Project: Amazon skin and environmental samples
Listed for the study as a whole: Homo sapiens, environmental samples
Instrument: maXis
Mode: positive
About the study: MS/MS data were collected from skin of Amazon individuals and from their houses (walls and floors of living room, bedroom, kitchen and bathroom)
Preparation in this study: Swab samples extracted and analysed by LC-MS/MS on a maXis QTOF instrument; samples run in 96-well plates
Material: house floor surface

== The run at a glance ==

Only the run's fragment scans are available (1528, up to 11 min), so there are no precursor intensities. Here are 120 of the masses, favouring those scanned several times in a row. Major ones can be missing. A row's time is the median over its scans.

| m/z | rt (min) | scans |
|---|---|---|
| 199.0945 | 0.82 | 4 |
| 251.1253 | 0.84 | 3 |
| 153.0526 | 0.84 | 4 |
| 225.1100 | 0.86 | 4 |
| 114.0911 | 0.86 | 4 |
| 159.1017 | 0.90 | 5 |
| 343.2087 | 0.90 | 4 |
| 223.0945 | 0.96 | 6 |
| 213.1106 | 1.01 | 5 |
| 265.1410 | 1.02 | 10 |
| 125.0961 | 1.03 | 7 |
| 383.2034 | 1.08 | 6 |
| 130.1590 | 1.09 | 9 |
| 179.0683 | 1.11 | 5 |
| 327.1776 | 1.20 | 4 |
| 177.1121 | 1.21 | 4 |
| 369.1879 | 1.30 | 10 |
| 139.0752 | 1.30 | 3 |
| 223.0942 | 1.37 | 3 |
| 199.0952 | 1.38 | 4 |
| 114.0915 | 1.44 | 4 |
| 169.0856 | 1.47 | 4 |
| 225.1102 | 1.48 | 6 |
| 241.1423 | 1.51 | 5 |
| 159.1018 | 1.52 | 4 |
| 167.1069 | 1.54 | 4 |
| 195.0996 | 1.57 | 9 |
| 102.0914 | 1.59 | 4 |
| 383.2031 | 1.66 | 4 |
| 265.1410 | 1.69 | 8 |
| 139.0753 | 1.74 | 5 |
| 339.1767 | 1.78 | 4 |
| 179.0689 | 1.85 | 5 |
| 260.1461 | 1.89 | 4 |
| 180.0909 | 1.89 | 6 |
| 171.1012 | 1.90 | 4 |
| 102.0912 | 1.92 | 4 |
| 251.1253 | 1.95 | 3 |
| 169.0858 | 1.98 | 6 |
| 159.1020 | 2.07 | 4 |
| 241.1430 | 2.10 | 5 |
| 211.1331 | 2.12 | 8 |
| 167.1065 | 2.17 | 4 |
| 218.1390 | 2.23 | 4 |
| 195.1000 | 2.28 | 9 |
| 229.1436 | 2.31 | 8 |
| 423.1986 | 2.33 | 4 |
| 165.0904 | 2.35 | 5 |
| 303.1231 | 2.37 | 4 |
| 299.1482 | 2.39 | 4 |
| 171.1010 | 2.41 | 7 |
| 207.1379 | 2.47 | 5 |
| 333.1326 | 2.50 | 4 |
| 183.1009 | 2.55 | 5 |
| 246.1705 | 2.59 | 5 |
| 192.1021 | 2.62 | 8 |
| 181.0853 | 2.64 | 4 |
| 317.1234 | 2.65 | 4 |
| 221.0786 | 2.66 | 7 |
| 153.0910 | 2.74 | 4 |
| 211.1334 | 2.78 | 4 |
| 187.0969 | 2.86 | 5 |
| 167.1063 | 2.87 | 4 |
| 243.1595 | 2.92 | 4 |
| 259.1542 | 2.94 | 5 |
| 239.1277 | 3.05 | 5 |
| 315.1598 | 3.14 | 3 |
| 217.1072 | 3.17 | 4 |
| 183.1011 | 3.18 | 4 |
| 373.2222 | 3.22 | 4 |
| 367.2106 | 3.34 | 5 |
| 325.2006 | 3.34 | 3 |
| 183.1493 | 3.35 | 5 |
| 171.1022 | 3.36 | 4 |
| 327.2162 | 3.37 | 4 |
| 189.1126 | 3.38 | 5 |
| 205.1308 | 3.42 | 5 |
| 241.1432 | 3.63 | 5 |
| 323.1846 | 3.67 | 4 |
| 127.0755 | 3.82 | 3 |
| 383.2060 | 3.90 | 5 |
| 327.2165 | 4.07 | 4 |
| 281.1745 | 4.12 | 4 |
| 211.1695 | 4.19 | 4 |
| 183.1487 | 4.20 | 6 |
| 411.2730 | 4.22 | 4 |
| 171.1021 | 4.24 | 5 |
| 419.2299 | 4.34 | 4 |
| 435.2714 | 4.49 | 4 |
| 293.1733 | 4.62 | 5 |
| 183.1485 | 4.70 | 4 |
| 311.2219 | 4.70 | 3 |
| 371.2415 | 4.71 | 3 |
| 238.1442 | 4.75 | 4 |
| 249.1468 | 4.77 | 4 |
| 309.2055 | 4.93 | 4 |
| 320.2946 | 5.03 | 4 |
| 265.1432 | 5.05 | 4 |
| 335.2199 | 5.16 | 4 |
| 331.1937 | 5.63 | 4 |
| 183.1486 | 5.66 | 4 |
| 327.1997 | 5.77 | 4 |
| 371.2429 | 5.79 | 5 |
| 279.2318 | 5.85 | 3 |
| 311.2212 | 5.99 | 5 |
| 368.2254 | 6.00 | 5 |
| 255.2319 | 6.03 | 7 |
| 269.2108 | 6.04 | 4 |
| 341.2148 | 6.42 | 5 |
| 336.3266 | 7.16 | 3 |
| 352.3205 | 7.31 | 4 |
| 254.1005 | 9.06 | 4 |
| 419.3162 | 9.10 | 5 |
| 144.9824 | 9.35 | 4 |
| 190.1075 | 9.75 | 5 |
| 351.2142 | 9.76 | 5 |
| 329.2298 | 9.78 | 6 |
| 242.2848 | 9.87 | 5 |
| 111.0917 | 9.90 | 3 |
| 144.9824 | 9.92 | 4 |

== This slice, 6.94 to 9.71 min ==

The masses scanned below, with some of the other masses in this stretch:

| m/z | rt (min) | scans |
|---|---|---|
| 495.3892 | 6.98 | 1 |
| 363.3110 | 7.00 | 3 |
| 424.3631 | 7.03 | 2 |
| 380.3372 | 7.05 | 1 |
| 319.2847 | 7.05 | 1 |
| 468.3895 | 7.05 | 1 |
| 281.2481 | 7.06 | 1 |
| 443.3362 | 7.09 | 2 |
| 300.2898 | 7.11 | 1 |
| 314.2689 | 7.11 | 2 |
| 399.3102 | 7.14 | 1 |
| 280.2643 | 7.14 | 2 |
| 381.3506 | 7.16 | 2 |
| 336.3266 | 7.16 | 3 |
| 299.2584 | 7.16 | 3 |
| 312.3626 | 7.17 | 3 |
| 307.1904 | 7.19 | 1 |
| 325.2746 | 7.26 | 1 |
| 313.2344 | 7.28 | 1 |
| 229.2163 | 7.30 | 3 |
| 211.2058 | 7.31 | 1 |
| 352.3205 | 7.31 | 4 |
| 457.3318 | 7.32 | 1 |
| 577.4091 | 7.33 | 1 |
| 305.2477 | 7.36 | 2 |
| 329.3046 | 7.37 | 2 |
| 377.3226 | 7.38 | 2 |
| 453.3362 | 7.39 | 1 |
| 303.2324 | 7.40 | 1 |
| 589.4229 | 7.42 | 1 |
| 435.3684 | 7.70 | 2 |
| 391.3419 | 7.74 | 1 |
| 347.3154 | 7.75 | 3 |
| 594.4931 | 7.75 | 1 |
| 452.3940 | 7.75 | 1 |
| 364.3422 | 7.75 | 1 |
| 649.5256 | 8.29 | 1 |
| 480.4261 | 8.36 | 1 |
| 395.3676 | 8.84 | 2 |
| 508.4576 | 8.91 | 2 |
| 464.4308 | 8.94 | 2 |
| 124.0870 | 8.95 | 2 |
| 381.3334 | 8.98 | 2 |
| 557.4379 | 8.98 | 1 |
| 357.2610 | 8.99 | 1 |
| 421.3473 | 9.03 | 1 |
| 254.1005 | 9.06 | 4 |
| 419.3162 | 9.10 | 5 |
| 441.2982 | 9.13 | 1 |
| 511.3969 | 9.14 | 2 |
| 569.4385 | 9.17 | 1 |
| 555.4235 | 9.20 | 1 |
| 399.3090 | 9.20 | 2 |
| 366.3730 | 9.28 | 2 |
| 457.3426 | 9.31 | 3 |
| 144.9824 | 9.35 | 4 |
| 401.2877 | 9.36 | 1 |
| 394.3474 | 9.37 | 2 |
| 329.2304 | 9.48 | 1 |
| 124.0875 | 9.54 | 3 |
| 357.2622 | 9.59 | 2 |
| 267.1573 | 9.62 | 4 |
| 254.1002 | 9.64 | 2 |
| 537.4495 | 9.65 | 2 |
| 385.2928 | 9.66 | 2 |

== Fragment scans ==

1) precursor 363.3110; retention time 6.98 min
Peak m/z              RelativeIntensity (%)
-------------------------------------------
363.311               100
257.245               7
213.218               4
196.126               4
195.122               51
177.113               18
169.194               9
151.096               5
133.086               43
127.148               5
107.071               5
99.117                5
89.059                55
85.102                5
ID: [M+H]+ of C20H42O5; a weak lead is 3,6,9,12-Tetraoxatetracosan-1-ol, CCCCCCCCCCCCOCCOCCOCCOCCO or something close to it. (p = 0.58). Likely class: Organooxygen compounds.
Fragment ions:
- m/z 363.311 C20H43O5+ precursor
- m/z 195.122 C8H19O5+
- m/z 169.194 C12H25+
- m/z 151.096 C6H15O4+
- m/z 127.148 C9H19+
- m/z 99.117 C7H15+
- m/z 85.102 C6H13+
Possible structures for C20H42O5 [M+H]+ (probability):
- 3,6,9,12-Tetraoxatetracosan-1-ol, CCCCCCCCCCCCOCCOCCOCCOCCO (0.41)
- something else (0.59)

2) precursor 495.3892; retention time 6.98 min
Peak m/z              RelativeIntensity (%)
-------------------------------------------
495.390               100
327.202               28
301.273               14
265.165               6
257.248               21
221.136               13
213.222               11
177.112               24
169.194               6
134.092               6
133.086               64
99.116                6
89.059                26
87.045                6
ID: C26H55O8+; most likely C26H54O8 as [M+H]+. No structure assigned. (p = 0.97). Likely class: Organooxygen compounds.
Fragment ions:
- m/z 495.390 C26H55O8+ precursor
- m/z 327.202 C14H31O8+
- m/z 301.273 C18H37O3+
- m/z 265.165 C12H25O6+
- m/z 257.248 C16H33O2+
- m/z 213.222 C14H29O+
- m/z 177.112 C8H17O4+
- m/z 169.194 C12H25+
- m/z 133.086 C6H13O3+
- m/z 99.116 C7H15+
- m/z 89.059 C4H9O2+
- m/z 87.045 C4H7O2+
Possible structures for C26H54O8 [M+H]+ (probability):
- Dodecylheptaglycol, CCCCCCCCCCCCOCCOCCOCCOCCOCCOCCOCCO (0.48)
- something else (0.52)

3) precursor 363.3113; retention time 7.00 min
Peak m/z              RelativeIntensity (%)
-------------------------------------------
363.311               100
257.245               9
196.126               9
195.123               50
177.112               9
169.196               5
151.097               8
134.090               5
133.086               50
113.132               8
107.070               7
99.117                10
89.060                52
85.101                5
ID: Ion formula C20H43O5+; adduct and structure open. (p = 1.00).
Fragment ions:
- m/z 363.311 C20H43O5+ precursor
- m/z 195.123 C8H19O5+
- m/z 169.196 C12H25+
- m/z 151.097 C6H15O4+
- m/z 113.132 C8H17+
- m/z 107.070 C4H11O3+
- m/z 99.117 C7H15+
- m/z 85.101 C6H13+

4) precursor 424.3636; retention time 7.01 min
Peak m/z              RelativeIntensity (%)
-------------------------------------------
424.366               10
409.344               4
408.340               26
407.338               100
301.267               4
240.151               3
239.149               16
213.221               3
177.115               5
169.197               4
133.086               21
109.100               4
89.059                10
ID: [M+NH4]+ of C22H46O6; probably Laureth-5, CCCCCCCCCCCCOCCOCCOCCOCCOCCO or a near isomer. (p = 0.79).
Fragment ions:
- m/z 424.366 C22H50NO6+ precursor
- m/z 407.338 C22H47O6+
- m/z 239.149 C10H23O6+

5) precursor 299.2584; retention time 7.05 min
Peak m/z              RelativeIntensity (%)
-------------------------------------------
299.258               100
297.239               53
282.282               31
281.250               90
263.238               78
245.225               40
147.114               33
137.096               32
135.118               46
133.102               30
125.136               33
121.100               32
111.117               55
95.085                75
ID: Ion formula C18H35O3+; adduct and structure open. This scan alone may not settle the call.

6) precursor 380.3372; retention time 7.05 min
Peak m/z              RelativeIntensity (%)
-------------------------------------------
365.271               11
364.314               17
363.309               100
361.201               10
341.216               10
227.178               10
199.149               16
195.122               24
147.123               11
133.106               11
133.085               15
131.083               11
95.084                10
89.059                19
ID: Appears at about the same time as scan 1, and together they fit one molecule, C20H42O5, as [M+H]+ there and [M+NH4]+ here. [M+NH4]+ of C20H42O5; probably 3,6,9,12-Tetraoxatetracosan-1-ol, CCCCCCCCCCCCOCCOCCOCCOCCO or a near isomer. (p = 0.80).
Fragment ions:
- m/z 363.309 C20H43O5+
- m/z 195.122 C8H19O5+

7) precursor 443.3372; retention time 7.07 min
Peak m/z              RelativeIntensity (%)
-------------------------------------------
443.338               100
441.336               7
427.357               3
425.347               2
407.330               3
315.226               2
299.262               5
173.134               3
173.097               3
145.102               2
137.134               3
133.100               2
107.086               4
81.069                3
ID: Low-mass fragments fit 145.102 C11H13+, 107.086 C8H11+, 81.069 C6H9+.

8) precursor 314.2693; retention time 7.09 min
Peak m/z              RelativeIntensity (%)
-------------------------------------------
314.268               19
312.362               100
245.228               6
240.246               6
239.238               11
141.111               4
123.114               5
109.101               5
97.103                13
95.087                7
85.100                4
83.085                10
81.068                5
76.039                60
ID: Ion formula C18H36NO3+; adduct and structure open.

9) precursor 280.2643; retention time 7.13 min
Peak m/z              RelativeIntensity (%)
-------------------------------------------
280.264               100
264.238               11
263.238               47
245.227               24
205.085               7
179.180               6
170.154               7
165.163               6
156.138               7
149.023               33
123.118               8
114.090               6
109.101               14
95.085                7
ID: Ion formula probably C18H34NO+. (p = 0.86).
Fragment ions:
- m/z 280.264 C18H34NO+ precursor
- m/z 263.238 C18H31O+
- m/z 245.227 C18H29+
- m/z 179.180 C13H23+
- m/z 170.154 C10H20NO+
- m/z 165.163 C12H21+
- m/z 156.138 C9H18NO+
- m/z 109.101 C8H13+
- m/z 95.085 C7H11+

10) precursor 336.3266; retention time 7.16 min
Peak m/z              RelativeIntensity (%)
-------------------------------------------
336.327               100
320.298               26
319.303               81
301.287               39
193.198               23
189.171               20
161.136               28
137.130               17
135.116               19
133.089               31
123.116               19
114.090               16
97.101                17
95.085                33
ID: Ion formula C22H42NO+; adduct and structure open. This scan alone may not settle the call.

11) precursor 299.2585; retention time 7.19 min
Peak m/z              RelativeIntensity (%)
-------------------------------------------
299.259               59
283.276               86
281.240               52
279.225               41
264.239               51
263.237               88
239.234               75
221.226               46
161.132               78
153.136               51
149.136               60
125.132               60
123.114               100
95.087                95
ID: Ion formula probably C18H35O3+. Much of the strong signal is not assigned to this ion.

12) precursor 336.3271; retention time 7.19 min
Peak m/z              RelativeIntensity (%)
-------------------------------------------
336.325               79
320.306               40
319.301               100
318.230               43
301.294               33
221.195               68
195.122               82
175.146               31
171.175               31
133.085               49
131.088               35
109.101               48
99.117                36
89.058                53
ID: Ion formula probably C22H42NO+. Much of the strong signal is not assigned to this ion.

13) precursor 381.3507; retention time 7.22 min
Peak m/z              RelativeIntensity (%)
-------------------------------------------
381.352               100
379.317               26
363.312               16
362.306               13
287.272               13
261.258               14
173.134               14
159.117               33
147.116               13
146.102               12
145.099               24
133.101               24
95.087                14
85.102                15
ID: Ion formula probably C28H45+.

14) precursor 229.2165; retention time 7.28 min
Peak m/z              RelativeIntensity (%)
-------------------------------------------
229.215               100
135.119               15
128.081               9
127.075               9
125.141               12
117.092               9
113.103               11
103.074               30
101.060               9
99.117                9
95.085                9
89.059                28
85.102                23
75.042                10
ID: Ion formula C14H29O2+; adduct and structure open. This scan alone may not settle the call.

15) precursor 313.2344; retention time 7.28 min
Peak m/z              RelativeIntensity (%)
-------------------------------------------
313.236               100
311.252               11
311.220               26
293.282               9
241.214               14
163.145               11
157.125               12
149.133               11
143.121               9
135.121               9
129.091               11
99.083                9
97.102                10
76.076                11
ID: Low-mass fragments fit 76.076 C3H10NO+.

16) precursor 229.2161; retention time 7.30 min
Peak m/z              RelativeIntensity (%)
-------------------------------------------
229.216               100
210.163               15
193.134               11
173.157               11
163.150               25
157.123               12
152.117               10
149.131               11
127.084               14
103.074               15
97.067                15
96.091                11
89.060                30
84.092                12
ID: C14H29O2+; most likely C14H28O2 as [M+H]+. No structure assigned.

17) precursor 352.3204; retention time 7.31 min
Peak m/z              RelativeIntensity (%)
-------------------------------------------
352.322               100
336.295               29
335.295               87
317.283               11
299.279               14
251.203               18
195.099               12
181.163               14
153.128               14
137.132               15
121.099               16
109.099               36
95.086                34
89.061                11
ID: Ion formula probably C22H42NO2+.

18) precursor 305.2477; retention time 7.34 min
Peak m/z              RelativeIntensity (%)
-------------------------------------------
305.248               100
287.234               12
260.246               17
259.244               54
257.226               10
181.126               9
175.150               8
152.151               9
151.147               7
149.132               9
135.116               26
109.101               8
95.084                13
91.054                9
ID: Ion formula C20H33O2+; adduct and structure open. (p = 1.00).
Fragment ions:
- m/z 305.248 C20H33O2+ precursor
- m/z 259.244 C19H31+
- m/z 257.226 C19H29+
- m/z 151.147 C11H19+
- m/z 149.132 C11H17+
- m/z 135.116 C10H15+
- m/z 109.101 C8H13+
- m/z 91.054 C7H7+

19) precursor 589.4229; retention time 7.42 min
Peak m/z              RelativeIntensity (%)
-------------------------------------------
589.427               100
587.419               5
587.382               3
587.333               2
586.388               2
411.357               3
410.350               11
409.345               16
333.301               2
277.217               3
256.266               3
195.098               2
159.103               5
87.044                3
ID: Candidate ion formulas, none certain: C34H57N2O6+, score 0.09. Low-mass fragments fit 87.044 C4H7O2+.

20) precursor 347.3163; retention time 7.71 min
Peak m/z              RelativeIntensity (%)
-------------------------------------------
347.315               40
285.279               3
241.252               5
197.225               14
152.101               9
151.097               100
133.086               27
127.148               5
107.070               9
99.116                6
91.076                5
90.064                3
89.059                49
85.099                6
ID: Ion formula C20H43O4+; adduct and structure open. (p = 1.00). Likely class: Organooxygen compounds.
Fragment ions:
- m/z 347.315 C20H43O4+ precursor
- m/z 241.252 C16H33O+
- m/z 197.225 C14H29+
- m/z 151.097 C6H15O4+
- m/z 127.148 C9H19+
- m/z 107.070 C4H11O3+
- m/z 99.116 C7H15+
- m/z 91.076 C4H11O2+

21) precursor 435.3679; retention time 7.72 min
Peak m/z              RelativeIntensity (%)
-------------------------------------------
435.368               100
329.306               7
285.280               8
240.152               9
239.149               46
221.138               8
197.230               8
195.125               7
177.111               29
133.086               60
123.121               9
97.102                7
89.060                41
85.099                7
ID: Ion formula C24H51O6+; adduct and structure open. (p = 1.00). Likely class: Organooxygen compounds.
Fragment ions:
- m/z 435.368 C24H51O6+ precursor
- m/z 329.306 C20H41O3+
- m/z 285.280 C18H37O2+
- m/z 239.149 C10H23O6+
- m/z 97.102 C7H13+

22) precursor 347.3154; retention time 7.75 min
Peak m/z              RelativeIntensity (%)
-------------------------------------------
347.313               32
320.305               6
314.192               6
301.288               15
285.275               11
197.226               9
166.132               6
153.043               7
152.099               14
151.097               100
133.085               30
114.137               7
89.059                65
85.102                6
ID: C20H43O4+; most likely C20H42O4 as [M+H]+. No structure assigned. (p = 0.95). Likely class: Organooxygen compounds.
Fragment ions:
- m/z 347.313 C20H43O4+ precursor
- m/z 197.226 C14H29+
- m/z 151.097 C6H15O4+
Possible structures for C20H42O4 [M+H]+ (probability):
- 2-[2-(2-tetradecoxyethoxy)ethoxy]ethanol, CCCCCCCCCCCCCCOCCOCCOCCO (0.40)
- 1-[2-[2-(2-hexoxyethoxy)ethoxy]ethoxy]octane, CCCCCCCCOCCOCCOCCOCCCCCC (0.04)
- something else (0.56)

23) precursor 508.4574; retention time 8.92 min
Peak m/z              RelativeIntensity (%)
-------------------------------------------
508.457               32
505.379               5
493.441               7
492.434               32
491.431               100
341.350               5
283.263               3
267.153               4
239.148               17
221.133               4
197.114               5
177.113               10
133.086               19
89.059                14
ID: C28H62NO6+; most likely C28H58O6 as [M+NH4]+. No structure assigned. (p = 0.96).
Fragment ions:
- m/z 508.457 C28H62NO6+ precursor
- m/z 491.431 C28H59O6+
- m/z 239.148 C10H23O6+
Possible structures for C28H58O6 [M+NH4]+ (probability):
- 2-[2-[2-[2-(2-octadecoxyethoxy)ethoxy]ethoxy]ethoxy]ethanol, CCCCCCCCCCCCCCCCCCOCCOCCOCCOCCOCCO (0.44)
- something else (0.56)

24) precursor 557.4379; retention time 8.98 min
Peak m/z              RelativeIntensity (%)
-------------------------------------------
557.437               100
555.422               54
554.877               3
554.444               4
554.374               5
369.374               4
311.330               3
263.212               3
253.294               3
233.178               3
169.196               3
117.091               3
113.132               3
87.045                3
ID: Ion formula probably C30H62NaO7+. Another ion of the same compound would help confirm this.

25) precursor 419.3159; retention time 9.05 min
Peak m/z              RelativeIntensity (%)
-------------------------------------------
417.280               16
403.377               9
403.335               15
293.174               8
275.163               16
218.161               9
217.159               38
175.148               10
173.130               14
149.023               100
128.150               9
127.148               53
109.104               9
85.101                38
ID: Ion formula C26H43O4+; adduct and structure open. (p = 0.99). Likely class: Benzene and substituted derivatives.
Fragment ions:
- m/z 293.174 C17H25O4+
- m/z 275.163 C17H23O3+
- m/z 217.159 C15H21O+
- m/z 175.148 C13H19+
- m/z 149.023 C8H5O3+
- m/z 127.148 C9H19+
- m/z 85.101 C6H13+
Possible structures for C26H42O4 [M+H]+ (probability):
- Diisononyl phthalate, CC(C)CCCCCCOC(=O)c1ccccc1C(=O)OCCCCCCC(C)C (0.20)
- Octyl decyl phthalate, CCCCCCCCCCOC(=O)c1ccccc1C(=O)OCCCCCCCC (0.04)
- Bis(3,5,5-trimethylhexyl) phthalate, CC(CCOC(=O)c1ccccc1C(=O)OCCC(C)CC(C)(C)C)CC(C)(C)C (0.04)
- something else (0.72)

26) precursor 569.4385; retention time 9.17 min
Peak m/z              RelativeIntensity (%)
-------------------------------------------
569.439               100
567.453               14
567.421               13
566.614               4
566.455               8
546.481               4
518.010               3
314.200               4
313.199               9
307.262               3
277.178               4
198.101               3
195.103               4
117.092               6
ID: Unknown.

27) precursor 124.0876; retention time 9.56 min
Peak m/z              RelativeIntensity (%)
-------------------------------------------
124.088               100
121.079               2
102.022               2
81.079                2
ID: Ion formula probably C6H10N3+. This scan alone may not settle the call.

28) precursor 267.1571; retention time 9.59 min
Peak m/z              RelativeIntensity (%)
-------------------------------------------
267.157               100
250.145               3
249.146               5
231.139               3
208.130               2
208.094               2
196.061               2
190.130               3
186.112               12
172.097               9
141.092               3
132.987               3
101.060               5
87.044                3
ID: Candidate ion formulas, none certain: C10H23N2O6+, score 0.31. Neutral losses: H2O to 249.146. Low-mass fragments fit 101.060 C5H9O2+, 87.044 C4H7O2+.

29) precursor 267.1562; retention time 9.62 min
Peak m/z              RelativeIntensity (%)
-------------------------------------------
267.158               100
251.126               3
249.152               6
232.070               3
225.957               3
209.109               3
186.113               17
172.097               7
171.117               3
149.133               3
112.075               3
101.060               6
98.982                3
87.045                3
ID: Low-mass fragments fit 101.060 C5H9O2+.

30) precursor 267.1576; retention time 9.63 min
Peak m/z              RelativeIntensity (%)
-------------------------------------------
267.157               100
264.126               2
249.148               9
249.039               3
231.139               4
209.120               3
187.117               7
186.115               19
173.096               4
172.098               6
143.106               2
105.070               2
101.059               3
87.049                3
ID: Ion formula probably C15H23O4+. This spectrum alone may not be enough to confirm it.

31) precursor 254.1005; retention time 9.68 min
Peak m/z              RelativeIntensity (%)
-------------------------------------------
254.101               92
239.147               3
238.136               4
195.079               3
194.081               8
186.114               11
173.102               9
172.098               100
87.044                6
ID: Ion formula C10H17NNaO5+; adduct and structure open. Another ion of the same compound would help confirm this. (p = 0.91).
Fragment ions:
- m/z 254.101 C10H17NNaO5+ precursor
- m/z 194.081 C10H12NO3+
- m/z 172.098 C8H14NO3+
- m/z 87.044 C4H7O2+

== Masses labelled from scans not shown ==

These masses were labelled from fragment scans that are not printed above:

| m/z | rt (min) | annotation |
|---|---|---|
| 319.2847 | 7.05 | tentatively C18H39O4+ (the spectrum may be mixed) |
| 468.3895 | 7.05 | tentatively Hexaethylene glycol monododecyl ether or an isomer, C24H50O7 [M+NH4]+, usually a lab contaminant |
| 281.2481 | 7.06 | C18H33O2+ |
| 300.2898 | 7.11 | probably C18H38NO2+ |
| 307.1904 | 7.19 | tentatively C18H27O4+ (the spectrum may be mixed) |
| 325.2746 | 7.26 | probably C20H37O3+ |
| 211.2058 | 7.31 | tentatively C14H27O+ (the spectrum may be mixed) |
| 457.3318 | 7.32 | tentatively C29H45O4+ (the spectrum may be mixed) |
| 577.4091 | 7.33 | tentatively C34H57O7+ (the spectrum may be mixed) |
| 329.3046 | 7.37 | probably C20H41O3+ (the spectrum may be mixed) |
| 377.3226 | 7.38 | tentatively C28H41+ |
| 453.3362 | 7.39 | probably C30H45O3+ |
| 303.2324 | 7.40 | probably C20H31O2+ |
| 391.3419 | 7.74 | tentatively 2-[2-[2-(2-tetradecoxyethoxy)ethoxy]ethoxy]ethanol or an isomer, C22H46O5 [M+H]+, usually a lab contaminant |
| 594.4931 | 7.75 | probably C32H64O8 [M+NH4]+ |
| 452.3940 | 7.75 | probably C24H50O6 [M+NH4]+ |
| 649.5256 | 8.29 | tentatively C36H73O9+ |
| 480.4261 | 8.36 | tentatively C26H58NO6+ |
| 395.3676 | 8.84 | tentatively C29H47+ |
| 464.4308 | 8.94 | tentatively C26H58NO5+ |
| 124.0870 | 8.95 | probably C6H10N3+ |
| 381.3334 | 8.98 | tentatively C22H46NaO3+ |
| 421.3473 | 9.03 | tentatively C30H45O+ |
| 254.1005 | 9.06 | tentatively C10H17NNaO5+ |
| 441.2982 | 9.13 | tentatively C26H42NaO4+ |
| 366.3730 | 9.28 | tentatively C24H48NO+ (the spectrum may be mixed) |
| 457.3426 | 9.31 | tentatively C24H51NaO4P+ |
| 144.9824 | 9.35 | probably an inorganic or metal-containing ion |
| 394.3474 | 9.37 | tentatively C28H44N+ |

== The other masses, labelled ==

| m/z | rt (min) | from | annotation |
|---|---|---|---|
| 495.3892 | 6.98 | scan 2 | probably C26H54O8 [M+H]+ |
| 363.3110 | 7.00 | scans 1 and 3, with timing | probably [M+H]+ of the molecule that gives 380.3372 (likely 3,6,9,12-Tetraoxatetracosan-1-ol or an isomer), usually a lab contaminant |
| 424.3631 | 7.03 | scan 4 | likely Laureth-5 or an isomer, C22H46O6 [M+NH4]+, usually a lab contaminant |
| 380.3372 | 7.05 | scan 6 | likely 3,6,9,12-Tetraoxatetracosan-1-ol or an isomer, C20H42O5 [M+NH4]+, usually a lab contaminant |
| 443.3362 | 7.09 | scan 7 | unassigned |
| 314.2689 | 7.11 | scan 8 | probably C18H36NO3+ |
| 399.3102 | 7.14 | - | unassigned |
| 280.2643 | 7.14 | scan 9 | tentatively C18H34NO+ |
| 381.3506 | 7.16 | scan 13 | tentatively C28H45+ |
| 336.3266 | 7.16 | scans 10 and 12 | probably C22H42NO+ |
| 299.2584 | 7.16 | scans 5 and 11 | probably C18H35O3+ |
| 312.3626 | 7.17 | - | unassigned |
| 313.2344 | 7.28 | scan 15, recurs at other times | unassigned (perhaps background, or a peak's tail) |
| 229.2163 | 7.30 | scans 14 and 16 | probably C14H28O2 [M+H]+ |
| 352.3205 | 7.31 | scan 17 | tentatively C22H42NO2+ |
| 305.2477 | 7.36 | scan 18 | C20H33O2+ |
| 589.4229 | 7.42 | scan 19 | unassigned |
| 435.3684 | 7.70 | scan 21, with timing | probably [M+H]+ of the molecule that gives 452.3940 (C24H50O6) |
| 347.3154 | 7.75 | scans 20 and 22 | probably C20H42O4 [M+H]+ |
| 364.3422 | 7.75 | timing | probably [M+NH4]+ of the molecule that gives 347.3154 (C20H42O4) |
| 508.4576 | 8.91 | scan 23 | probably C28H58O6 [M+NH4]+ |
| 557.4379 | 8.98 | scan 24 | tentatively C30H62NaO7+ |
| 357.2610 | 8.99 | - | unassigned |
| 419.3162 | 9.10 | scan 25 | C26H43O4+ |
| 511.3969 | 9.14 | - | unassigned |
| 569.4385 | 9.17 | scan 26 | unassigned |
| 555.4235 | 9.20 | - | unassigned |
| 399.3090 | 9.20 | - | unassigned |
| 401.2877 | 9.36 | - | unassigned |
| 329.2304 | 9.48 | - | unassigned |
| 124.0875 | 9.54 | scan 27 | tentatively C6H10N3+ |
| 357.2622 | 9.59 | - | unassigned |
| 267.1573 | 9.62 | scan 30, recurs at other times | tentatively C15H23O4+ (perhaps background, or a peak's tail) |
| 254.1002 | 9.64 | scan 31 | probably C10H17NNaO5+ |
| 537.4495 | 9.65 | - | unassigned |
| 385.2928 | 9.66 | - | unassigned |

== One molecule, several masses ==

- At 7.05 min, 2 masses probably come from one molecule, likely 3,6,9,12-Tetraoxatetracosan-1-ol or an isomer (C20H42O5), usually a lab contaminant: 380.3372 [M+NH4]+ and 363.3110 [M+H]+.
- At 7.75 min, 2 masses probably come from one molecule, C20H42O4: 347.3154 [M+H]+ and 364.3422 [M+NH4]+.
- At 7.75 min, 2 masses probably come from one molecule, C24H50O6: 452.3940 [M+NH4]+ and 435.3684 [M+H]+.